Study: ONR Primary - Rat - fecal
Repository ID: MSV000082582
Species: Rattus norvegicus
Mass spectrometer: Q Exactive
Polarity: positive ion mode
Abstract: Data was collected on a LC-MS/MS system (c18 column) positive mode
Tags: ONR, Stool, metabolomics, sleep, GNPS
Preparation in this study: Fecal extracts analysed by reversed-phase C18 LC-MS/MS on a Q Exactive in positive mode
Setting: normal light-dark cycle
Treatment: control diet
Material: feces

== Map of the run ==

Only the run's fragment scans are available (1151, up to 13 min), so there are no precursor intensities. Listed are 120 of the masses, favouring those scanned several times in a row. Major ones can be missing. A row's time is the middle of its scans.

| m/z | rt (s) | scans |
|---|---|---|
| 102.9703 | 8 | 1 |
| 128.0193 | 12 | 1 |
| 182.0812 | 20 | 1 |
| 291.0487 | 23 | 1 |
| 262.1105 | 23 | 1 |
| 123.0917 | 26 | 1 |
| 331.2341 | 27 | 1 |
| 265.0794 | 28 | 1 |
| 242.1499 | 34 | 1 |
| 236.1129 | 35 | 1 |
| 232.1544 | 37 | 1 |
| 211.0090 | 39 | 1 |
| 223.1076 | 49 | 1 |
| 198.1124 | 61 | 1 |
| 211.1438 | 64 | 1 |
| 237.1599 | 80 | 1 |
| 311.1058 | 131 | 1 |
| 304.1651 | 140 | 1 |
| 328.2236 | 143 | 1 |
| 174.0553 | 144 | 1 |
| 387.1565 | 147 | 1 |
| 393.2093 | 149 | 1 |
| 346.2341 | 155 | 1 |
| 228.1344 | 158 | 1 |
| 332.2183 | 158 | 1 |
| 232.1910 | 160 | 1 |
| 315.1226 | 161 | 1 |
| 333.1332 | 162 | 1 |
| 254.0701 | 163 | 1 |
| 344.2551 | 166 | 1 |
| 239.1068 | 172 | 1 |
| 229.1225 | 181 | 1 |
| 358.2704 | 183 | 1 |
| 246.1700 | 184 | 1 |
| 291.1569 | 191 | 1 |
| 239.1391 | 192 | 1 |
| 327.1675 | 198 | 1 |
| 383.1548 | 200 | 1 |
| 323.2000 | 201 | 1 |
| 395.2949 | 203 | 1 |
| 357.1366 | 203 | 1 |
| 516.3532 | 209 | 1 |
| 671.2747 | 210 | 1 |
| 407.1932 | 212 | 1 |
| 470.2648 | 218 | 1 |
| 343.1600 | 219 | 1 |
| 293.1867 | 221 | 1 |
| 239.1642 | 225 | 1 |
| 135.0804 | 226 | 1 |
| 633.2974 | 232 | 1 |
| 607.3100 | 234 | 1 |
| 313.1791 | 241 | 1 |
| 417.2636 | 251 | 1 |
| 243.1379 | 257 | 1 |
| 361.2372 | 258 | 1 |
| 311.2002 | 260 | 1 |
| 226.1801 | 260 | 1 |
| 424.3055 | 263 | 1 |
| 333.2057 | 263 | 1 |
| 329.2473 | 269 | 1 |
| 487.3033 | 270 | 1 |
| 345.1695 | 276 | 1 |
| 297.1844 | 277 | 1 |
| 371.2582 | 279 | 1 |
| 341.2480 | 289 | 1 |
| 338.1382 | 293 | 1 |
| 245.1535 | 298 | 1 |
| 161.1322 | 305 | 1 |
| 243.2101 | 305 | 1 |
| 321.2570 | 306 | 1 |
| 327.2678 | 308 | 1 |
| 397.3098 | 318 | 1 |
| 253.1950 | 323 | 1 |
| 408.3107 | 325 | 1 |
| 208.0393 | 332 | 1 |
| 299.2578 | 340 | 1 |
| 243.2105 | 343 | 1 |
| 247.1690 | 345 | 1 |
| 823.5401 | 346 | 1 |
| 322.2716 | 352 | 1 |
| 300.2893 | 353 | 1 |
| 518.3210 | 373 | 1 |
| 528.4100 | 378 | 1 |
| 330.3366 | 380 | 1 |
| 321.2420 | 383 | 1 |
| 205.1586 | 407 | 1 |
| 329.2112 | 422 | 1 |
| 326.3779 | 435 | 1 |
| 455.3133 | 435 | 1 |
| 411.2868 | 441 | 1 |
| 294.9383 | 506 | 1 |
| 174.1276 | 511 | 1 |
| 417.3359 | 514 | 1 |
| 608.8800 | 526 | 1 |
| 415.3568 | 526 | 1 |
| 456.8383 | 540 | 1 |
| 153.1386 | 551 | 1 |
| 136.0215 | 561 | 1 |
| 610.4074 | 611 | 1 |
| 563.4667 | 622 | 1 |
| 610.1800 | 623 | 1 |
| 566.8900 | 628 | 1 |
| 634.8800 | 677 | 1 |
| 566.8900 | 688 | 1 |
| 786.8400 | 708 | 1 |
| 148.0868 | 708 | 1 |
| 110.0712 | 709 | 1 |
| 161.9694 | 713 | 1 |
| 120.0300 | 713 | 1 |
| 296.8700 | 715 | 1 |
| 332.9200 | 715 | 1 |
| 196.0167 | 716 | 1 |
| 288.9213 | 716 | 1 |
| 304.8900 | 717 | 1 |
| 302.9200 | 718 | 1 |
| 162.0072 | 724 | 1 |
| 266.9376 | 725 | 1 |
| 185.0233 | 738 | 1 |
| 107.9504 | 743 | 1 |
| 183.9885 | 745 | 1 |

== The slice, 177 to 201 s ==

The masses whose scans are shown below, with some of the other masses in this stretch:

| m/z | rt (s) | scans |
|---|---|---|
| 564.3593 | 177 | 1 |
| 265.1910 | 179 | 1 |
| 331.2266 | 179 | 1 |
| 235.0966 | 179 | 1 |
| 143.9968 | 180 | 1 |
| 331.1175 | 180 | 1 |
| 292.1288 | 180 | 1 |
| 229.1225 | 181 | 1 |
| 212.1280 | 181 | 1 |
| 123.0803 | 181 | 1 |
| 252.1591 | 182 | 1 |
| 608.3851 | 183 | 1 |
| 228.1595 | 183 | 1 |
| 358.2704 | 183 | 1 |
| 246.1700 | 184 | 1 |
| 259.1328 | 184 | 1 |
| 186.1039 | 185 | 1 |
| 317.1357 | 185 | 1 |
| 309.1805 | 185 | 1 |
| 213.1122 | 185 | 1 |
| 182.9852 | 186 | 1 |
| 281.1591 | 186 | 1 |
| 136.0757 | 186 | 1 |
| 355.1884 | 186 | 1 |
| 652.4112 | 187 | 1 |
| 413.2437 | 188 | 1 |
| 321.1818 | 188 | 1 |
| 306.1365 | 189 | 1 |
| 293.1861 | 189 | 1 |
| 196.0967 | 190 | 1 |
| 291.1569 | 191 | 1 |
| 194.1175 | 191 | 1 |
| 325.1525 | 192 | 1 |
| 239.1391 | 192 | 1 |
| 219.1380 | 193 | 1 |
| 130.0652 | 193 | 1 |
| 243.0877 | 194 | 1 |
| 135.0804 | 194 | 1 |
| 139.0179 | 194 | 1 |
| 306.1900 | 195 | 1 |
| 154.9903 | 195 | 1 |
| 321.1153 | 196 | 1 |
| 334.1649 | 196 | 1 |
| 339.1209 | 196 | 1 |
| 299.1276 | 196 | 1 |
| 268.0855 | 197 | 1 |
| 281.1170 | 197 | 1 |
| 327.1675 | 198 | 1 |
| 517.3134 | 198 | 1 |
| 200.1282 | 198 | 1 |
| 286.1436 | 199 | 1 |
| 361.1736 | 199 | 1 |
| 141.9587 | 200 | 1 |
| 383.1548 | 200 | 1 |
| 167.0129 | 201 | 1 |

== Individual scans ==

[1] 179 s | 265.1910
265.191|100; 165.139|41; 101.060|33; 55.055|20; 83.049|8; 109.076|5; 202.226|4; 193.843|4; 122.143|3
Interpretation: Best ion formula, uncertain: C15H25N2O2+. (p = 0.63).
Peak assignments:
- 55.055 C4H7+
- 83.049 C5H7O+
- 101.060 C5H9O2+
- 109.076 C6H9N2+
- 165.139 C10H17N2+
- 265.191 precursor

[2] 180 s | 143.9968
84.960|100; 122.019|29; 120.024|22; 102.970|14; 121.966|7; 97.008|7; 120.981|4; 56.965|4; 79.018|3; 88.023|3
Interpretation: Reads as inorganic or metal-containing ion. A better scan would help confirm this. (p = 0.78)

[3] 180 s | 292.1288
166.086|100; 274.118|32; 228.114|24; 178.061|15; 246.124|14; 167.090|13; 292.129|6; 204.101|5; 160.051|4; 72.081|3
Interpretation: Ion C14H18N3O4+, likely [M+H]+ of C14H17N3O4; structure open. (p = 0.90).
Peak assignments:
- 166.086 C9H12NO2+
- 178.061 C8H8N3O2+
- 204.101 C12H14NO2+
- 228.114 C13H14N3O+
- 246.124 C13H16N3O2+
- 274.118 C14H16N3O3+
- 292.129 precursor

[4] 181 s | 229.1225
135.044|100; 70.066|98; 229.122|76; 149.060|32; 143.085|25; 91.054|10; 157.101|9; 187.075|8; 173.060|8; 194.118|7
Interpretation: Fragments with one fitting formula: 157.101 C12H13+, 143.085 C11H11+, 91.054 C7H7+, 70.066 C4H8N+. Often a marker: 70.066 (proline immonium); isomers are possible.

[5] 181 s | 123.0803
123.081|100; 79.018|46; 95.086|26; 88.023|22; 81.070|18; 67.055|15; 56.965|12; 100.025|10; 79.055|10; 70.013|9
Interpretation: Ion C8H11O+, likely [M+H]+ of C8H10O; structure open. (p = 0.86).
Peak assignments:
- 67.055 C5H7+
- 79.018 C5H3O+
- 79.055 C6H7+
- 81.070 C6H9+
- 95.086 C7H11+
- 123.081 precursor

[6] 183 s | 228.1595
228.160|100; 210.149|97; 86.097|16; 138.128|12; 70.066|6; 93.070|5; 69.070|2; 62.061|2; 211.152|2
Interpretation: The ion is C12H22NO3+. (p = 0.99).
Peak assignments:
- 70.066 C4H8N+
- 86.097 C5H12N+
- 93.070 C7H9+
- 138.128 C9H16N+
- 210.149 C12H20NO2+
- 228.160 precursor

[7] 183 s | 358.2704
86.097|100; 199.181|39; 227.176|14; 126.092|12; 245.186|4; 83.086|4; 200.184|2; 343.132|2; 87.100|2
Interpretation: Ion C18H36N3O4+, likely [M+H]+ of C18H35N3O4; structure open. (p = 0.98).
Ranked candidates for C18H35N3O4 [M+H]+:
- Leu-leu-leu, CC(C)CC(N)C(=O)NC(CC(C)C)C(=O)NC(CC(C)C)C(=O)O: 0.15
- Ile-Ile-Ile, CCC(C)C(N)C(=O)NC(C(=O)NC(C(=O)O)C(C)CC)C(C)CC: 0.04
- other: 0.81
Peak assignments:
- 86.097 C5H12N+
- 126.092 C7H12NO+
- 199.181 C11H23N2O+
- 227.176 C12H23N2O2+
- 245.186 C12H25N2O3+

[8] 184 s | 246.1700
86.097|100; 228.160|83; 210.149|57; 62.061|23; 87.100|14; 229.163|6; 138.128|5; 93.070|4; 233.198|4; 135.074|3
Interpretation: The ion is C12H24NO4+. (p = 1.00).
Peak assignments:
- 62.061 C2H8NO+
- 86.097 C5H12N+
- 93.070 C7H9+
- 138.128 C9H16N+
- 210.149 C12H20NO2+
- 228.160 C12H22NO3+

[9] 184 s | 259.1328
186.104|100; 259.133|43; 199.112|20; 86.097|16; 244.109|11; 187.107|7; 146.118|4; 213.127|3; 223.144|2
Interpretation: The ion is best explained as C16H19O3+.
Peak assignments:
- 186.104 C13H14O+•
- 199.112 C14H15O+
- 244.109 C15H16O3+•
- 259.133 precursor

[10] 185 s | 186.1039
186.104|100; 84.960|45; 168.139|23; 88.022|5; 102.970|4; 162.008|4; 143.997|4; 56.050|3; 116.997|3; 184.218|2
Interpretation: Fragments with one fitting formula: 56.050 C3H6N+.

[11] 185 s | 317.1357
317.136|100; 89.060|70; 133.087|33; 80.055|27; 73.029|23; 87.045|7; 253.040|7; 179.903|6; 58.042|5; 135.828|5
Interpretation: Best ion formula, uncertain: C16H22NaO5+. A better scan would help confirm this. (p = 0.73).
Peak assignments:
- 73.029 C3H5O2+
- 87.045 C4H7O2+
- 89.060 C4H9O2+
- 133.087 C6H13O3+
- 317.136 precursor

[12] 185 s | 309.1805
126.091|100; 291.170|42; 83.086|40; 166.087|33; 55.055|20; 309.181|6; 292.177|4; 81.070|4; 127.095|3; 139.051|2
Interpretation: Best ion formula, uncertain: C16H25N2O4+. This ion alone may not settle the call. (p = 0.61).
Peak assignments:
- 55.055 C4H7+
- 83.086 C6H11+
- 126.091 C7H12NO+
- 166.087 C9H12NO2+
- 309.181 precursor

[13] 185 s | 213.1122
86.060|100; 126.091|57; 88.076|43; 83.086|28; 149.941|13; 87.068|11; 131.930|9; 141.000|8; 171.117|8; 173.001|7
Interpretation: Best ion formula, uncertain: C11H17O4+. This ion alone may not settle the call. Much of the strong signal is not assigned to this ion.

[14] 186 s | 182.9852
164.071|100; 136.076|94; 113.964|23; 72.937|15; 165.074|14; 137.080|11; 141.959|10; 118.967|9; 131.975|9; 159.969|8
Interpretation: Reads as iron adduct ion (FeC5H7N2O2+). A better scan would help confirm this. (p = 0.92)

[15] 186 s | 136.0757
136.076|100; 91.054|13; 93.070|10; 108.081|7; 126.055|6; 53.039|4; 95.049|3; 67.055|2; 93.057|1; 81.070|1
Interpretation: The ion is C8H10NO+. (p = 1.00).
Peak assignments:
- 53.039 C4H5+
- 67.055 C5H7+
- 81.070 C6H9+
- 91.054 C7H7+
- 93.070 C7H9+
- 95.049 C6H7O+
- 108.081 C7H10N+
- 136.076 precursor

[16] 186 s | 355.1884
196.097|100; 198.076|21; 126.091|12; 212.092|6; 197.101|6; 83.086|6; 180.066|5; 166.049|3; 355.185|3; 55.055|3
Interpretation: Fragments with one fitting formula: 126.091 C7H12NO+, 83.086 C6H11+.

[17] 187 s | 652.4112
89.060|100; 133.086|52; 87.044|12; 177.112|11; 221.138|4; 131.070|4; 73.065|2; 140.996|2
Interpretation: Formula C28H58O15, ion [M+NH4]+. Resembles HO-PEG14-OH (OCCOCCOCCOCCOCCOCCOCCOCCOCCOCCOCCOCCOCCOCCO) but not peak for peak; possibly an isomer.
Peak assignments:
- 73.065 C4H9O+
- 87.044 C4H7O2+
- 89.060 C4H9O2+
- 131.070 C6H11O3+
- 133.086 C6H13O3+
- 177.112 C8H17O4+
- 221.138 C10H21O5+

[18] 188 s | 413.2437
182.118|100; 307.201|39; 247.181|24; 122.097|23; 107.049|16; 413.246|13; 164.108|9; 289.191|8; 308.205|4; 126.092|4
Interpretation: Best ion formula, uncertain: C24H33N2O4+. (p = 0.79).
Peak assignments:
- 107.049 C7H7O+
- 122.097 C8H12N+
- 164.108 C10H14NO+
- 182.118 C10H16NO2+
- 247.181 C15H23N2O+
- 289.191 C17H25N2O2+
- 307.201 C17H27N2O3+
- 413.246 precursor

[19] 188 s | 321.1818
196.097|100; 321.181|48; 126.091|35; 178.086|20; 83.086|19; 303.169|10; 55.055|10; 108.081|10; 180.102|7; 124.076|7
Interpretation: Best ion formula, uncertain: C17H25N2O4+. (p = 0.81).
Peak assignments:
- 55.055 C4H7+
- 83.086 C6H11+
- 108.081 C7H10N+
- 124.076 C7H10NO+
- 126.091 C7H12NO+
- 178.086 C10H12NO2+
- 180.102 C10H14NO2+
- 196.097 C10H14NO3+
- 321.181 precursor

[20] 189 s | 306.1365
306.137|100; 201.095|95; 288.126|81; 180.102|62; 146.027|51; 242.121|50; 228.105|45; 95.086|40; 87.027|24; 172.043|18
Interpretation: Ion C13H24NO5S+, likely [M+H]+ of C13H23NO5S; structure open. (p = 0.98).
Peak assignments:
- 87.027 C4H7S+
- 95.086 C7H11+
- 146.027 C5H8NO2S+
- 172.043 C7H10NO2S+
- 180.102 C10H14NO2+
- 201.095 C10H17O2S+
- 228.105 C11H18NO2S+
- 242.121 C12H20NO2S+
- 288.126 C13H22NO4S+
- 306.137 precursor

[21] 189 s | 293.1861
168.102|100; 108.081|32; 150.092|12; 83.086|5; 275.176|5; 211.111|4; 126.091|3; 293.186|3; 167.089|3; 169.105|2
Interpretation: The ion is C16H25N2O3+. (p = 0.98).
Peak assignments:
- 83.086 C6H11+
- 108.081 C7H10N+
- 150.092 C9H12NO+
- 168.102 C9H14NO2+
- 275.176 C16H23N2O2+
- 293.186 precursor

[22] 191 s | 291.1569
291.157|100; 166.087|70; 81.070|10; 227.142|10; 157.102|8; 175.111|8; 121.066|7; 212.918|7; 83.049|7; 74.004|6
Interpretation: Losses from the precursor: CH2O2 + H2O to 227.142. Fragments with one fitting formula: 83.049 C5H7O+, 81.070 C6H9+.

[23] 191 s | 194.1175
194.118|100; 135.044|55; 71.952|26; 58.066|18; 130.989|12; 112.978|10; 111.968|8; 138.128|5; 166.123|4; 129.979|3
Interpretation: Ion C11H16NO2+, likely [M]+ of C11H16NO2; structure open. (p = 0.80).
Ranked candidates for C11H16NO2 [M]+:
- (4-carboxyphenyl)methyl-trimethylazanium, C[N+](C)(C)Cc1ccc(C(=O)O)cc1: 0.48
- (3-carboxyphenyl)methyl-trimethylazanium, C[N+](C)(C)Cc1cccc(C(=O)O)c1: 0.03
- other: 0.49
Peak assignments:
- 58.066 C3H8N+
- 135.044 C8H7O2+
- 138.128 C9H16N+
- 166.123 C10H16NO+
- 194.118 precursor

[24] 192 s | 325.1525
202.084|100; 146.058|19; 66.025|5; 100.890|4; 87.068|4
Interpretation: Ion C17H22N2NaO3+, likely [M+Na]+ of C17H22N2O3; structure open. (p = 0.73).
Peak assignments:
- 146.058 C7H9NNaO+
- 202.084 C10H13NNaO2+

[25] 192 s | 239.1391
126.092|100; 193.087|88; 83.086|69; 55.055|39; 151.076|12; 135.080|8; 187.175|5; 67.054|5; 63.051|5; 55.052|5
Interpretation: Ion C12H19N2O3+, likely [M+H]+ of C12H18N2O3; structure open. A better scan would help confirm this. (p = 0.83).
Peak assignments:
- 55.055 C4H7+
- 67.054 C5H7+
- 83.086 C6H11+
- 126.092 C7H12NO+
- 135.080 C9H11O+
- 151.076 C9H11O2+
- 193.087 C11H13O3+

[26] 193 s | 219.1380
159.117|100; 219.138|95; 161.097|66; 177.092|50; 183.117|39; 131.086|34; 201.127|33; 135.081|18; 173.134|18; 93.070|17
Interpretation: The ion is C14H19O2+. (p = 1.00).
Peak assignments:
- 93.070 C7H9+
- 131.086 C10H11+
- 135.081 C9H11O+
- 159.117 C12H15+
- 161.097 C11H13O+
- 177.092 C11H13O2+
- 183.117 C14H15+
- 201.127 C14H17O+
- 219.138 precursor

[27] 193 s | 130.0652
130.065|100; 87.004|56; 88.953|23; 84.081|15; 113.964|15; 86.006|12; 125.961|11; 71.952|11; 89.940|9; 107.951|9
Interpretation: No annotation.

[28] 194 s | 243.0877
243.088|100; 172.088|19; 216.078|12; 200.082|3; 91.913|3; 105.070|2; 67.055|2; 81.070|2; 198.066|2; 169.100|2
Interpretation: [M+H]+ of C12H10N4O2, probably lumichrome, Cc1cc2nc3[nH]c(=O)[nH]c(=O)c3nc2cc1C. (p = 0.88). Likely class: Pteridines and derivatives.
Ranked candidates for C12H10N4O2 [M+H]+:
- lumichrome, Cc1cc2nc3[nH]c(=O)[nH]c(=O)c3nc2cc1C: 0.88
- other: 0.12
Peak assignments:
- 67.055 C5H7+
- 105.070 C8H9+
- 172.088 C10H10N3+
- 198.066 C11H8N3O+
- 200.082 C11H10N3O+
- 243.088 precursor

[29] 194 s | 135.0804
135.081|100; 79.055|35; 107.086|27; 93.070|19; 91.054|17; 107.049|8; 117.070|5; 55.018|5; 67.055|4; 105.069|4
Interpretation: The ion is C9H11O+. (p = 1.00).
Peak assignments:
- 55.018 C3H3O+
- 67.055 C5H7+
- 79.055 C6H7+
- 91.054 C7H7+
- 93.070 C7H9+
- 105.069 C8H9+
- 107.049 C7H7O+
- 107.086 C8H11+
- 117.070 C9H9+
- 135.081 precursor

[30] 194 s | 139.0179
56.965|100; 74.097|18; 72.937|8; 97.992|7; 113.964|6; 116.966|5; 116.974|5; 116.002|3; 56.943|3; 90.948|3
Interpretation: Reads as inorganic or metal-containing ion. (p = 0.80)

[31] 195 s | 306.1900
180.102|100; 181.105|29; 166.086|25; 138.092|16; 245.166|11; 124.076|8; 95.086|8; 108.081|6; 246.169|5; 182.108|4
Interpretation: Fragments with one fitting formula: 138.092 C8H12NO+, 124.076 C7H10NO+, 108.081 C7H10N+, 95.086 C7H11+.

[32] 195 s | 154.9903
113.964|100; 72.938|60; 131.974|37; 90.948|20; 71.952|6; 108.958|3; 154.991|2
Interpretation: Reads as inorganic or metal-containing ion. (p = 0.80)

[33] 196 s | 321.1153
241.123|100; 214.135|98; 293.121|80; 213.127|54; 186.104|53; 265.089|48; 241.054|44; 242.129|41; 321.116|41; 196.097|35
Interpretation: Candidate ion formulas, none certain: C17H21O4S+, score 0.48. Losses from the precursor: CO to 293.121.

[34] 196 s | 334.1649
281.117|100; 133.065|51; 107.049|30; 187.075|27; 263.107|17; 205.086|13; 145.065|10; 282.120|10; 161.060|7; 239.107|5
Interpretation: Ion C18H24NO5+, likely [M+NH4]+ of C18H20O5; structure open. (p = 0.99).
Peak assignments:
- 107.049 C7H7O+
- 133.065 C9H9O+
- 145.065 C10H9O+
- 161.060 C10H9O2+
- 187.075 C12H11O2+
- 205.086 C12H13O3+
- 239.107 C16H15O2+
- 263.107 C18H15O2+
- 281.117 C18H17O3+

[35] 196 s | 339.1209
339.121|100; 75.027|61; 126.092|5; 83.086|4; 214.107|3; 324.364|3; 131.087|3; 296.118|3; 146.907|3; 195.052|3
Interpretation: Elutes with scan 34, and together they fit one molecule, C18H20O5, as [M+NH4]+ there and [M+Na]+ here. So this ion is probably C18H20NaO5+.

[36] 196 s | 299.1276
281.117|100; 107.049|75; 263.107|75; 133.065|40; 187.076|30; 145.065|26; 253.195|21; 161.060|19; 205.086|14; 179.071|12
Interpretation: Elutes with scan 34, and the two masses fit one molecule, C18H20O5, as [M+NH4]+ there and [M+H-H2O]+ here. Without that clue: C18H18O4, seen as [M+H]+. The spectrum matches Enterolactone, O=C1OCC(Cc2cccc(O)c2)C1Cc1cccc(O)c1 (MSI level 2).
Peak assignments:
- 107.049 C7H7O+ from *Cc1cccc(O)c1
- 133.065 C9H9O+
- 145.065 C10H9O+
- 161.060 C10H9O2+
- 179.071 C10H11O3+
- 187.076 C12H11O2+
- 205.086 C12H13O3+
- 263.107 C18H15O2+
- 281.117 C18H17O3+

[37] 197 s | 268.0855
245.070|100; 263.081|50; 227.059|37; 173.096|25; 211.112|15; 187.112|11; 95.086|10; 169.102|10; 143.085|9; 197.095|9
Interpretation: Reads as calcium adduct ion (CaC11H18NO4+). (p = 0.61)

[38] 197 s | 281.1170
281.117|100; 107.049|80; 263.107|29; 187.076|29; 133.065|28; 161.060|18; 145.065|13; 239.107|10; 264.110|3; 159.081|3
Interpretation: Elutes with scan 36, and the two masses fit one molecule, C18H18O4, as [M+H]+ there and [M+H-H2O]+ here. So this ion is probably C18H17O3+.
Peak assignments:
- 107.049 C7H7O+
- 133.065 C9H9O+
- 145.065 C10H9O+
- 161.060 C10H9O2+
- 187.076 C12H11O2+
- 239.107 C16H15O2+
- 263.107 C18H15O2+
- 281.117 precursor

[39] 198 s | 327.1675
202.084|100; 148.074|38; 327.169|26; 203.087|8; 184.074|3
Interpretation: Best ion formula, uncertain: C17H24N2NaO3+. (p = 0.69).
Peak assignments:
- 148.074 C7H11NNaO+
- 202.084 C10H13NNaO2+
- 327.169 precursor

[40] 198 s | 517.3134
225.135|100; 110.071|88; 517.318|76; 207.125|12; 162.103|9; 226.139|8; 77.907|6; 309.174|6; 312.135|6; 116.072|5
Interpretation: Candidate ion formulas, none certain: C26H41N6O5+, score 0.11. Fragments with one fitting formula: 162.103 C9H12N3+, 110.071 C5H8N3+. Often a marker: 110.071 (histidine immonium); isomers are possible.

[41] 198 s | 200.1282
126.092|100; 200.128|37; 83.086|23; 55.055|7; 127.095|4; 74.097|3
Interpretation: The ion is C10H18NO3+. (p = 1.00).
Peak assignments:
- 55.055 C4H7+
- 83.086 C6H11+
- 126.092 C7H12NO+
- 200.128 precursor

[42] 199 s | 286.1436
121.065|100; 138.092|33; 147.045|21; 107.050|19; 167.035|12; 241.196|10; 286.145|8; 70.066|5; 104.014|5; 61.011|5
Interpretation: [M+H]+ of C17H19NO3, probably 3-(4-hydroxyphenyl)-N-[2-(4-hydroxyphenyl)ethyl]propanamide, O=C(CCc1ccc(O)cc1)NCCc1ccc(O)cc1. (p = 0.70). Likely class: Phenols.
Ranked candidates for C17H19NO3 [M+H]+:
- 3-(4-hydroxyphenyl)-N-[2-(4-hydroxyphenyl)ethyl]propanamide, O=C(CCc1ccc(O)cc1)NCCc1ccc(O)cc1: 0.70
- other: 0.30
Peak assignments:
- 70.066 C4H8N+
- 107.050 C7H7O+ hydroxybenzyl
- 121.065 C8H9O+ from *CCc1ccc(O)cc1
- 138.092 C8H12NO+ from *NCCc1ccc(O)cc1
- 147.045 C9H7O2+
- 286.145 precursor

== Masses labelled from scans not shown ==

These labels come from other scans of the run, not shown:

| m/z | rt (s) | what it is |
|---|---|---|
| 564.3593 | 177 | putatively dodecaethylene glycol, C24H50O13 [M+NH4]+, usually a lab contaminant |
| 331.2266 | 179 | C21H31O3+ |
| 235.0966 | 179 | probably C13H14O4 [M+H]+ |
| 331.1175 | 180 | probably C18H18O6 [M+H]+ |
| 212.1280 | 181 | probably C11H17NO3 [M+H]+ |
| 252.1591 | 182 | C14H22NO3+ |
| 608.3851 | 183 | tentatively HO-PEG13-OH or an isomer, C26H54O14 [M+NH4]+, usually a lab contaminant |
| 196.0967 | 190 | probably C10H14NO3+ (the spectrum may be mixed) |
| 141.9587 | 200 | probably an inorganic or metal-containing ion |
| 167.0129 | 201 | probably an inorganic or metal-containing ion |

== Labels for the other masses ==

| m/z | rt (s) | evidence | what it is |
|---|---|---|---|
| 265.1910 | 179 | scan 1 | tentatively C15H25N2O2+ |
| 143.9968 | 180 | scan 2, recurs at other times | probably an inorganic or metal-containing ion (perhaps background, or a peak's tail) |
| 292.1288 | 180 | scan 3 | probably C14H17N3O4 [M+H]+ |
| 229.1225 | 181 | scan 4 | no label |
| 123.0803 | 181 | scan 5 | probably C8H10O [M+H]+ |
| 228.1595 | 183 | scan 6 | C12H22NO3+ |
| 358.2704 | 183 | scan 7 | probably C18H35N3O4 [M+H]+ |
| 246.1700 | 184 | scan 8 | C12H24NO4+ |
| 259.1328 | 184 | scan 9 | C16H19O3+ |
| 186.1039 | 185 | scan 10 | no label |
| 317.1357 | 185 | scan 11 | tentatively C16H22NaO5+ |
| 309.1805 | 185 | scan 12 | tentatively C16H25N2O4+ |
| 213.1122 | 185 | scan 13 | tentatively C11H17O4+ (the spectrum may be mixed) |
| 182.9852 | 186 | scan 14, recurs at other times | probably an iron adduct ion (perhaps background, or a peak's tail) |
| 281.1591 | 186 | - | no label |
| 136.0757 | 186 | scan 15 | C8H10NO+ |
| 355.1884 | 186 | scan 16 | no label |
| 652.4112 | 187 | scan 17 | tentatively HO-PEG14-OH or an isomer, C28H58O15 [M+NH4]+, usually a lab contaminant |
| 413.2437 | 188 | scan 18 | tentatively C24H33N2O4+ |
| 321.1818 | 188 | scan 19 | tentatively C17H25N2O4+ |
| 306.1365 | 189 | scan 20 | probably C13H23NO5S [M+H]+ |
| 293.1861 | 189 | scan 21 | C16H25N2O3+ |
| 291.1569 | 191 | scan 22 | no label |
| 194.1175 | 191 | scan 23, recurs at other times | probably C11H16NO2 [M]+ (perhaps background, or a peak's tail) |
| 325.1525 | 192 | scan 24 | probably C17H22N2O3 [M+Na]+ |
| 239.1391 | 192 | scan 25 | probably C12H18N2O3 [M+H]+ |
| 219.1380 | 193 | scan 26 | C14H19O2+ |
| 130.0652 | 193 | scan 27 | no label |
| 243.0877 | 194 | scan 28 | likely lumichrome, C12H10N4O2 [M+H]+ |
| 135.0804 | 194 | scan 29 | C9H11O+ |
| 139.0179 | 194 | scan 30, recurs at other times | probably an inorganic or metal-containing ion (perhaps background, or a peak's tail) |
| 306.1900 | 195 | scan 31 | no label |
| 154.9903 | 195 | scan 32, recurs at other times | probably an inorganic or metal-containing ion (perhaps background, or a peak's tail) |
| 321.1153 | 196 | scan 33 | no label |
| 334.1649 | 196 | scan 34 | probably C18H20O5 [M+NH4]+ |
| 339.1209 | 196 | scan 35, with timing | probably [M+Na]+ of the molecule that gives 334.1649 (C18H20O5) |
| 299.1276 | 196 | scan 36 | putatively Enterolactone, C18H18O4 [M+H]+ |
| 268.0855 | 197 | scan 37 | probably a calcium adduct ion |
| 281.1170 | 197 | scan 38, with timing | probably [M+H-H2O]+ of the molecule that gives 299.1276 (putatively Enterolactone) |
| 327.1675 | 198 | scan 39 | tentatively C17H24N2NaO3+ |
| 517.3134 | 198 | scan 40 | no label |
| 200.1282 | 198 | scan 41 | C10H18NO3+ |
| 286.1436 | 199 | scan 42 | likely 3-(4-hydroxyphenyl)-N-[2-(4-hydroxyphenyl)ethyl]propanamide, C17H19NO3 [M+H]+ |
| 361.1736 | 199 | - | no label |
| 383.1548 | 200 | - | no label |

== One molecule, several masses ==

- At 196 s, 2 masses probably come from one molecule, C18H20O5: 334.1649 [M+NH4]+ and 339.1209 [M+Na]+.
- At 196 s, 2 masses probably come from one molecule, putatively Enterolactone (C18H18O4): 299.1276 [M+H]+ and 281.1170 [M+H-H2O]+.